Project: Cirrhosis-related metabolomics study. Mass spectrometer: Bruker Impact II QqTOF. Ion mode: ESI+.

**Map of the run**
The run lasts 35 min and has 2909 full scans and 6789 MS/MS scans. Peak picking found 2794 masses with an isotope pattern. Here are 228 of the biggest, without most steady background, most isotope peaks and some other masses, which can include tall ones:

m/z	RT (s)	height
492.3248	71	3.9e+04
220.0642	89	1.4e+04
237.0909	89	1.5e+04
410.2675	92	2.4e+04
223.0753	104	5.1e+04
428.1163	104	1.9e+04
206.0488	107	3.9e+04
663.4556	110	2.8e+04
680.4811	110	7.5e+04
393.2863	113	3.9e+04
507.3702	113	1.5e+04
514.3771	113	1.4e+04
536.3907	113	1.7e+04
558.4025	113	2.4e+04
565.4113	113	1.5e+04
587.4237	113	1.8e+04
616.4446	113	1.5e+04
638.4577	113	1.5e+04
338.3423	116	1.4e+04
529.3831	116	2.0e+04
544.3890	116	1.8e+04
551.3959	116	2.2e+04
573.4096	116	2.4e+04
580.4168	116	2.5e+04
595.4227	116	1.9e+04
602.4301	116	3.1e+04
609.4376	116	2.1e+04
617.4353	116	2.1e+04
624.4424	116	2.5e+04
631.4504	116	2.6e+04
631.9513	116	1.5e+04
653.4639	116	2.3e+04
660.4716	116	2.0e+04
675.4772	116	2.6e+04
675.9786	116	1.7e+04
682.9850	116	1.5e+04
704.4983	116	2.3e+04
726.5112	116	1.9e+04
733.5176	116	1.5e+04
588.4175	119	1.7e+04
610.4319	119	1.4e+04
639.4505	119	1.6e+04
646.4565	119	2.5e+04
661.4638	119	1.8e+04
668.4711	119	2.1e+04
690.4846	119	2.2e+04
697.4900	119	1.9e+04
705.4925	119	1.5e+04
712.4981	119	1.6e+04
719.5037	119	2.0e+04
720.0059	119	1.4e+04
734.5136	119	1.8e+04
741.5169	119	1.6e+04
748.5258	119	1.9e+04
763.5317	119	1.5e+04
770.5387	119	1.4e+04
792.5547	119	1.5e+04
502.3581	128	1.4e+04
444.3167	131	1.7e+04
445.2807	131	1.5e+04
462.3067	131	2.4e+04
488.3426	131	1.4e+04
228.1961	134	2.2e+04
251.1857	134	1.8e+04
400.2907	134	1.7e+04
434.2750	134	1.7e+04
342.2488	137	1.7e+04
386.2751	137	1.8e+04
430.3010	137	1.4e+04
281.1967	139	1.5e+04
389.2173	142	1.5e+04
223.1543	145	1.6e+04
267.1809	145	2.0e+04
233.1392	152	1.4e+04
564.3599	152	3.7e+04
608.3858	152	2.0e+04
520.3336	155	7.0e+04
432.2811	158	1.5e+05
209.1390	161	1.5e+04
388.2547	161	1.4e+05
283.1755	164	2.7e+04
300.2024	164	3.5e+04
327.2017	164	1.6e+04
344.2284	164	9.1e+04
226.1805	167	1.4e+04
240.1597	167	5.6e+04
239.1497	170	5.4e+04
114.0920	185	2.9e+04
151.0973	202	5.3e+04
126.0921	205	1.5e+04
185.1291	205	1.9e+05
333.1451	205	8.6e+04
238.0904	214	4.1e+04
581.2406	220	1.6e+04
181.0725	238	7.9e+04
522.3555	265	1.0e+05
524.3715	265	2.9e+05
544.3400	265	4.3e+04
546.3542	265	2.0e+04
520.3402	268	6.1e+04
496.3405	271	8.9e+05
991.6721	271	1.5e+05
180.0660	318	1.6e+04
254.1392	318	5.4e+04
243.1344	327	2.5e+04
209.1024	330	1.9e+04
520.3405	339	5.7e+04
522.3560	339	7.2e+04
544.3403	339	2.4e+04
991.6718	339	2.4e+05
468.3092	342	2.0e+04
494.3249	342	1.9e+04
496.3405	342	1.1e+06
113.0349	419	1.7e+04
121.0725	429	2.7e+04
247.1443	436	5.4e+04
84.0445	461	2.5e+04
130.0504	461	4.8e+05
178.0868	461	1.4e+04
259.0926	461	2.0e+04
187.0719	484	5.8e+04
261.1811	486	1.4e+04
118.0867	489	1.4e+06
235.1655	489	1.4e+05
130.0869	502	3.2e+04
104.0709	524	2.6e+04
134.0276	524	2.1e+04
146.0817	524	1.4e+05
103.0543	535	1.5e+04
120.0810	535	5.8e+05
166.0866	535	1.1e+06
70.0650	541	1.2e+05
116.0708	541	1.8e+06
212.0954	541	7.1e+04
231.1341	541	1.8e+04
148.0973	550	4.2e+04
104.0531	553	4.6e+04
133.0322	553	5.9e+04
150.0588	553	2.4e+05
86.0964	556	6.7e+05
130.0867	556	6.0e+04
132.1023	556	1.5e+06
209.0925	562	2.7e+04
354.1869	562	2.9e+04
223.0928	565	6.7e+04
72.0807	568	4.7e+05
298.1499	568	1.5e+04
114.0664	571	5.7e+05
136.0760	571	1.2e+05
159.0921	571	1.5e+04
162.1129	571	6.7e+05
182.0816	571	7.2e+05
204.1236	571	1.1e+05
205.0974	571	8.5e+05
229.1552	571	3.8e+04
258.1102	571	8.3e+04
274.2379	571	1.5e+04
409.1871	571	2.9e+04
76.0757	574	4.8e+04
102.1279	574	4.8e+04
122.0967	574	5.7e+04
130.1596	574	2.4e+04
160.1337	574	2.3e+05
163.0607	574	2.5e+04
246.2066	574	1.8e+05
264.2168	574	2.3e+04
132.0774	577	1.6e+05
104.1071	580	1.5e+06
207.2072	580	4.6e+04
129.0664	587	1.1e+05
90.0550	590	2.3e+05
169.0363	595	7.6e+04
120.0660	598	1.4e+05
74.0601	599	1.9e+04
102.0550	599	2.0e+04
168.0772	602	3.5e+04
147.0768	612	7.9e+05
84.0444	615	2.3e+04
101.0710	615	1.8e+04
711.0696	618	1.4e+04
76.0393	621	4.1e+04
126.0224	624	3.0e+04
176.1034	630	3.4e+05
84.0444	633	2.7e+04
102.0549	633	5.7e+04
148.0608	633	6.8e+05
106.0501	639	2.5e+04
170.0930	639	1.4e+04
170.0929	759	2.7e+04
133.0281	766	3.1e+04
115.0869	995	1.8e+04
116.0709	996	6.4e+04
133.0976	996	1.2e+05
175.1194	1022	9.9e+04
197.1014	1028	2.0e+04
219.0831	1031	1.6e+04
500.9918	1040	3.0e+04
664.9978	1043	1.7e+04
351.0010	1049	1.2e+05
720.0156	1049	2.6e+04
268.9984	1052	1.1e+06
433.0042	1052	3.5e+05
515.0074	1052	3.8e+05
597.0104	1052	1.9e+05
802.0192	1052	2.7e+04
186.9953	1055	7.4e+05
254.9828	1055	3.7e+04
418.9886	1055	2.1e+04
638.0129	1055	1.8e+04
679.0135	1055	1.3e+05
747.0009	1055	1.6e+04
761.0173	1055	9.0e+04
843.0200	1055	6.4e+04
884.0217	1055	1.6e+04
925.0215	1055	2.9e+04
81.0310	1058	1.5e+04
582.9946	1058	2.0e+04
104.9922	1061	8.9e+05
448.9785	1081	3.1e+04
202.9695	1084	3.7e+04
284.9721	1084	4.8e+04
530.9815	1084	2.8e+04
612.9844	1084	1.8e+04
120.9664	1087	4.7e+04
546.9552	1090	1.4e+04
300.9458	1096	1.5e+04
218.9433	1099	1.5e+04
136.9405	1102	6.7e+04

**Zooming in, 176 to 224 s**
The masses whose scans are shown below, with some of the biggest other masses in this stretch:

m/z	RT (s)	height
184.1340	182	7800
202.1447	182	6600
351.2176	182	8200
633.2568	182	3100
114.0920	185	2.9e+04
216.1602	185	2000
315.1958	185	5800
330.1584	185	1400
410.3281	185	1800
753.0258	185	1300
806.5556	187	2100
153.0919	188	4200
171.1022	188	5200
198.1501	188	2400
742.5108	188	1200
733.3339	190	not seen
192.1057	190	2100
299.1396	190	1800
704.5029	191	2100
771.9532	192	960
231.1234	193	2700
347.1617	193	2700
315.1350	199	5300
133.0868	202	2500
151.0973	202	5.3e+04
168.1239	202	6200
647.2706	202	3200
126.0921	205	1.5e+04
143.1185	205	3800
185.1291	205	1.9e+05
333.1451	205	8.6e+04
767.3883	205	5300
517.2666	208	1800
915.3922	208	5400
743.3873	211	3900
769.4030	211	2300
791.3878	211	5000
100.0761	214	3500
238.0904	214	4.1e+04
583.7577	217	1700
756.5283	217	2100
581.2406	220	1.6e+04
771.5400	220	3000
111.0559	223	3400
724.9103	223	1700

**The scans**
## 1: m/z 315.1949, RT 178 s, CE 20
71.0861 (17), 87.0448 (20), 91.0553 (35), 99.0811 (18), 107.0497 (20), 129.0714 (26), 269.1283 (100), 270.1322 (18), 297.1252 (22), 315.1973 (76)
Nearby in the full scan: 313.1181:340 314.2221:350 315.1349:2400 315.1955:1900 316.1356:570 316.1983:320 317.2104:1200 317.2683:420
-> Tentative composition C20H27O3+. A better scan would help confirm this. The spectrum may be mixed.

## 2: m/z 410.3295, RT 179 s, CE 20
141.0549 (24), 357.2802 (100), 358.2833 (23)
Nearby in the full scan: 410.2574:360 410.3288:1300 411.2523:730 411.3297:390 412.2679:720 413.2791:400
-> Tentative composition C24H44NO4+.
Assigned peaks:
357.2802: C24H37O2+ (2 H2O + NH3 lost)
141.0549: C7H9O3+
Chance of each structure for C24H40O4 [M+NH4]+:
Hyodeoxycholic acid, CC(CCC(=O)O)C1CCC2C3CC(O)C4CC(O)CCC4(C)C3CCC12C (27%)
something else (73%)

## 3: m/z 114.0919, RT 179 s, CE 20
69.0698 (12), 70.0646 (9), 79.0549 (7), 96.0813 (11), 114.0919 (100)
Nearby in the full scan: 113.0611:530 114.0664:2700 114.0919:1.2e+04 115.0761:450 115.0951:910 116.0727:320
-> C6H12NO+; most likely C6H11NO as [M+H]+. No structure assigned.
Assigned peaks:
114.0919: C6H12NO+ (precursor)
96.0813: C6H10N+ (H2O lost)
79.0549: C6H7+ (H2O + NH3 lost)
70.0646: C4H8N+ (C2H4O lost)
69.0698: C5H9+ (CH3NO lost)
Chance of each structure for C6H13NO2 [M+H-H2O]+:
Aminocaproic acid, NCCCCCC(=O)O (8%)
Leucine, CC(C)CC(N)C(=O)O (3%)
something else (89%)

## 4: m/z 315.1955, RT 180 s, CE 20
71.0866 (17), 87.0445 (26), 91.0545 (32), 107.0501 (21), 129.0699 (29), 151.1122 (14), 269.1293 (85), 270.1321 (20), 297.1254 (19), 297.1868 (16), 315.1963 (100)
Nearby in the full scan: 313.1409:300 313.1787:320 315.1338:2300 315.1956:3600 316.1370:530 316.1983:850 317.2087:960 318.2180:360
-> Tentative composition C20H27O3+. A better scan would help confirm this.
Assigned peaks:
315.1963: C20H27O3+ (precursor)
297.1868: C20H25O2+ (H2O lost)
151.1122: C10H15O+ (C10H12O2 lost)
129.0699: C10H9+ (C10H18O3 lost)
107.0501: C7H7O+
91.0545: C7H7+
87.0445: C4H7O2+
71.0866: C5H11+
Chance of each structure for C20H26O3 [M+H]+:
C#CC1(O)CCC2C3CC(O)C4=CC(=O)CCC4C3CCC21C (8%)
C#CC1(O)CCC2C3CCC4=CC(=O)CCC4(O)C3CCC21C (8%)
15-deoxyprostaglandin J3, CCC=CCC=CC=C1C(=O)C=CC1CC=CCCCC(=O)O (5%)
something else (79%)

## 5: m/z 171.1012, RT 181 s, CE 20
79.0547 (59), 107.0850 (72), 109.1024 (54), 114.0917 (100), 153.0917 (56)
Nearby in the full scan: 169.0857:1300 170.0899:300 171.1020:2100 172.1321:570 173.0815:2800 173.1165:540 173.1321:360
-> Tentative composition C9H15O3+. A better scan would help confirm this.
Assigned peaks:
153.0917: C9H13O2+ (H2O lost)
109.1024: C8H13+ (CH2O3 lost)
107.0850: C8H11+ (CH2O2 + H2O lost)
79.0547: C6H7+ (C3H8O3 lost)

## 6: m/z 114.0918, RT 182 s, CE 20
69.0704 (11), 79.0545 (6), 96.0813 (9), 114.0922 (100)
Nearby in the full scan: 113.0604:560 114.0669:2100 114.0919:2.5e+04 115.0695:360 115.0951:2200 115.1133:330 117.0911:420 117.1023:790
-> [M+H]+ of C6H11NO, probably Caprolactam, OC1=NCCCCC1.
Assigned peaks:
114.0922: C6H12NO+ (precursor)
96.0813: C6H10N+ (H2O lost)
79.0545: C6H7+ (H2O + NH3 lost)
69.0704: C5H9+ (CH3NO lost)
Chance of each structure for C6H11NO [M+H]+:
Caprolactam, OC1=NCCCCC1 (70%)
something else (30%)

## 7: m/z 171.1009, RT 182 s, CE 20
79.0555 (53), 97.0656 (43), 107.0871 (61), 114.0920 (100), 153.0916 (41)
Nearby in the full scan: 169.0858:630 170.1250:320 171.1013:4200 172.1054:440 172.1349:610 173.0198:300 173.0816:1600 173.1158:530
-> C9H15O3+; most likely C9H14O3 as [M+H]+. No structure assigned. A better scan would help confirm this.
Assigned peaks:
153.0916: C9H13O2+ (H2O lost)
107.0871: C8H11+ (CH2O2 + H2O lost)
97.0656: C6H9O+ (C3H6O2 lost)
79.0555: C6H7+ (C3H8O3 lost)

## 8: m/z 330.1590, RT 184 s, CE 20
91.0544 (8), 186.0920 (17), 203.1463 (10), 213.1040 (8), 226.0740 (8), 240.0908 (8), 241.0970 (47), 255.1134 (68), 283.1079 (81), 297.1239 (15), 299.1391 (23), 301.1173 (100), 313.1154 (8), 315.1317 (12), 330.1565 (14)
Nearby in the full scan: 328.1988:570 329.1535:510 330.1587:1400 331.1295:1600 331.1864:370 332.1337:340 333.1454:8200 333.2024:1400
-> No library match. Formula: undetermined.

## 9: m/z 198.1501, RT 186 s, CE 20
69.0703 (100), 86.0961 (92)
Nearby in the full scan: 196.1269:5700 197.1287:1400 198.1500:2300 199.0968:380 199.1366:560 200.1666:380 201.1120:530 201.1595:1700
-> Composition C11H20NO2+; not identified further. This ion alone may not settle the call.
Assigned peaks:
86.0961: C5H12N+ (C6H8O2 lost)
69.0703: C5H9+ (C6H11NO2 lost)

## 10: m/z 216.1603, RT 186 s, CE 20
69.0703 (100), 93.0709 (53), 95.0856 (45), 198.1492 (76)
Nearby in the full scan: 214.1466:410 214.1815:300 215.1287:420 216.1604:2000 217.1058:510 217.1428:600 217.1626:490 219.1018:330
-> C11H22NO3+; most likely C11H21NO3 as [M+H]+. No structure assigned.
Assigned peaks:
198.1492: C11H20NO2+ (H2O lost)
95.0856: C7H11+ (C4H11NO3 lost)
93.0709: C7H9+
69.0703: C5H9+ (C6H13NO3 lost)

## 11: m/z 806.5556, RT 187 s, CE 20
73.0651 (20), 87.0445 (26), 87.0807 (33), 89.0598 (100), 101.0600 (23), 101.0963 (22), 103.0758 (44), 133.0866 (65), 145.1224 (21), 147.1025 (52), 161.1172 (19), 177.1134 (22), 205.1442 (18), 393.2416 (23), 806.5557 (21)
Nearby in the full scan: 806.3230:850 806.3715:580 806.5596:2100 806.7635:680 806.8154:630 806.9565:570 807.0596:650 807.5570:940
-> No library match. Formula: undetermined. By mass alone: 89.0598 C4H9O2+, 87.0445 C4H7O2+. The spectrum may be mixed.

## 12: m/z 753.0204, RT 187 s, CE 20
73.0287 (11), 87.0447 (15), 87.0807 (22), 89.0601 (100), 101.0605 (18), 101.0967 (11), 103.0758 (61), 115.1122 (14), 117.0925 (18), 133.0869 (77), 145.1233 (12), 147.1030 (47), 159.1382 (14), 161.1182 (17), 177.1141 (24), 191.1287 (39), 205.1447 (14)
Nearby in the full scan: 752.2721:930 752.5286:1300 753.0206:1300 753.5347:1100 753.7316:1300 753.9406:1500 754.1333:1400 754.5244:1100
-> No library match. Formula: undetermined. By mass alone: 89.0601 C4H9O2+, 87.0447 C4H7O2+, 73.0287 C3H5O2+. The spectrum may be mixed.

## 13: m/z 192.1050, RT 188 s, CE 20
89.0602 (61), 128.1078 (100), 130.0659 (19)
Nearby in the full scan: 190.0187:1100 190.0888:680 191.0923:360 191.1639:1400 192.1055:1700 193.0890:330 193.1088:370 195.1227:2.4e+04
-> Tentative composition C8H16NO4+. What was isolated is the M+2 isotope of that ion.

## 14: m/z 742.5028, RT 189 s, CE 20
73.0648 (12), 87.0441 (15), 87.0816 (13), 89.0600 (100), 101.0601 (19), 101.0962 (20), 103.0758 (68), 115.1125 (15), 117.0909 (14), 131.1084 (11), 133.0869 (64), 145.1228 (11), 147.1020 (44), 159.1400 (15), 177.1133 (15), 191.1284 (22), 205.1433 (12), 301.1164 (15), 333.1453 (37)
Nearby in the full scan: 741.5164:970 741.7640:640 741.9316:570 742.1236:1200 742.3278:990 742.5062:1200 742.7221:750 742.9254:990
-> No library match. Formula candidates: C40H73NO9P+ 0.31. By mass alone: 159.1400 C9H19O2+, 89.0600 C4H9O2+, 87.0441 C4H7O2+. The spectrum may be mixed.

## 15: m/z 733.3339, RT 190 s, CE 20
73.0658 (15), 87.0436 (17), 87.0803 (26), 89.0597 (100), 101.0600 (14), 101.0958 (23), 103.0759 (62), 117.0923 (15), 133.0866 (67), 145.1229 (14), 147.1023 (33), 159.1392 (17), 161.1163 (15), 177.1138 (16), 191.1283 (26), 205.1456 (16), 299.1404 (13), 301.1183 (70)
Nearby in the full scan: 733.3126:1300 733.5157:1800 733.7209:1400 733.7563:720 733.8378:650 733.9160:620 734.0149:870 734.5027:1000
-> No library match. Formula: undetermined. By mass alone: 89.0597 C4H9O2+, 87.0436 C4H7O2+.

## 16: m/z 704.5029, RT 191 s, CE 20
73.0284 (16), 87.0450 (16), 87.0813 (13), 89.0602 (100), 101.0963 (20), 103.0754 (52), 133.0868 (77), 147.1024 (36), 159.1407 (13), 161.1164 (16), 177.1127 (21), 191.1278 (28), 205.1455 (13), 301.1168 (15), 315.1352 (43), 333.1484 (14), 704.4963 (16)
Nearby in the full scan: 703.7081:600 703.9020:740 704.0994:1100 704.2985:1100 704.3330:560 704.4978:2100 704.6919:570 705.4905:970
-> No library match. Formula: undetermined. By mass alone: 89.0602 C4H9O2+, 87.0450 C4H7O2+, 73.0284 C3H5O2+. The spectrum may be mixed.

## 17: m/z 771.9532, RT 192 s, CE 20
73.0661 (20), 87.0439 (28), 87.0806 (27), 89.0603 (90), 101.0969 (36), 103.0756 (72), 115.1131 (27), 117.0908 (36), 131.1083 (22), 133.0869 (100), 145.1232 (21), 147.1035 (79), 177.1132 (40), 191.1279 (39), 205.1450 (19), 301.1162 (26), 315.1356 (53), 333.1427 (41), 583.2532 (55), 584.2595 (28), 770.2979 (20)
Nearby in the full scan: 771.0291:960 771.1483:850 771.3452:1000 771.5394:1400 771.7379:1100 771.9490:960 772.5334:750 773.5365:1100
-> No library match. Formula: undetermined. By mass alone: 89.0603 C4H9O2+, 87.0439 C4H7O2+. The spectrum may be mixed.

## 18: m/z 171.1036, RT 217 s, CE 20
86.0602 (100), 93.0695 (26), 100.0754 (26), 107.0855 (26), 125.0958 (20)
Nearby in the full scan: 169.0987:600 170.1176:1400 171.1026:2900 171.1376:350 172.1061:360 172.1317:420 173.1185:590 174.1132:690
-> Tentative composition C9H15O3+. A better scan would help confirm this. Much of the strong signal is not assigned to this ion.

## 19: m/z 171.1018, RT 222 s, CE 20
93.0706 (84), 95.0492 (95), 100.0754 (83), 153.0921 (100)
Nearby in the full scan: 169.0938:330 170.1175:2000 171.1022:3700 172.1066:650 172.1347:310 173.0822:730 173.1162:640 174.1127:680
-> C9H15O3+; most likely C9H14O3 as [M+H]+. No structure assigned.
Assigned peaks:
153.0921: C9H13O2+ (H2O lost)
95.0492: C6H7O+ (C3H8O2 lost)
93.0706: C7H9+ (C2H6O3 lost)

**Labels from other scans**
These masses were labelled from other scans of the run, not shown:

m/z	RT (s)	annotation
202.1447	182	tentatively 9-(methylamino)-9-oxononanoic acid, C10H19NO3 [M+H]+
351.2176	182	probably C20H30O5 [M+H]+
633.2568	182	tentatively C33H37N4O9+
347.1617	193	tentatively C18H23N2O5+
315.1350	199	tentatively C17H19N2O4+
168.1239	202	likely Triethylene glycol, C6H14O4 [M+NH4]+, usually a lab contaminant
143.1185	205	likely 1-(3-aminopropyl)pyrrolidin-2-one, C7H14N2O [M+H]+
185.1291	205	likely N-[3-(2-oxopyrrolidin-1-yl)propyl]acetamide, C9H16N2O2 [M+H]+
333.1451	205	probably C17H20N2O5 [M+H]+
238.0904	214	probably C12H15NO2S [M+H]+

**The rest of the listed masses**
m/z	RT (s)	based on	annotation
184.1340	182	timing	probably [M+H-H2O]+ of the molecule that gives 202.1447 (tentatively 9-(methylamino)-9-oxononanoic acid)
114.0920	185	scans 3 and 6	likely Caprolactam, C6H11NO [M+H]+, usually a lab contaminant
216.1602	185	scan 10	probably C11H21NO3 [M+H]+
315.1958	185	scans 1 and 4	tentatively C20H27O3+ (the spectrum may be mixed)
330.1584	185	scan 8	unassigned
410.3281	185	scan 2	tentatively C24H44NO4+
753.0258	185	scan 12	unassigned
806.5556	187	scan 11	unassigned
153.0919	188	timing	probably [M+H-H2O]+ of the molecule that gives 171.1022 (C9H14O3)
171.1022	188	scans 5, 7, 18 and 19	probably C9H14O3 [M+H]+
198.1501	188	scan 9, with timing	probably [M+H-H2O]+ of the molecule that gives 216.1602 (C11H21NO3)
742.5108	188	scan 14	unassigned
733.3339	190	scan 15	unassigned
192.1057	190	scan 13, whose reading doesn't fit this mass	unassigned
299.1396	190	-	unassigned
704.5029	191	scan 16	unassigned
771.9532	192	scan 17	unassigned
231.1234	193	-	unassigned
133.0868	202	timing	probably [M+H-H2O]+ of the molecule that gives 168.1239 (likely Triethylene glycol), usually a lab contaminant
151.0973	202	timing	probably [M+H]+ of the molecule that gives 168.1239 (likely Triethylene glycol), usually a lab contaminant
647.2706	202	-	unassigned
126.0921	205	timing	probably [M+H-NH3]+ of the molecule that gives 143.1185 (likely 1-(3-aminopropyl)pyrrolidin-2-one)
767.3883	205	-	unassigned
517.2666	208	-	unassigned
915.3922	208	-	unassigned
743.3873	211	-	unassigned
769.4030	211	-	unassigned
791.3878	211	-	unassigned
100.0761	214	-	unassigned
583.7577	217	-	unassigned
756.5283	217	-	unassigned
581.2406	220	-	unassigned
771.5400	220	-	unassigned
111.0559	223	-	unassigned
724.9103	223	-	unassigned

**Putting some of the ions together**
- At 182 s, 2 masses probably come from one molecule, tentatively 9-(methylamino)-9-oxononanoic acid (C10H19NO3): 202.1447 [M+H]+ and 184.1340 [M+H-H2O]+.
- At 185 s, 2 masses probably come from one molecule, C11H21NO3: 216.1602 [M+H]+ and 198.1501 [M+H-H2O]+.
- At 188 s, 2 masses probably come from one molecule, C9H14O3: 171.1022 [M+H]+ and 153.0919 [M+H-H2O]+.
- At 202 s, 3 masses probably come from one molecule, likely Triethylene glycol (C6H14O4), usually a lab contaminant: 168.1239 [M+NH4]+, 151.0973 [M+H]+ and 133.0868 [M+H-H2O]+.
- At 205 s, 2 masses probably come from one molecule, likely 1-(3-aminopropyl)pyrrolidin-2-one (C7H14N2O): 143.1185 [M+H]+ and 126.0921 [M+H-NH3]+.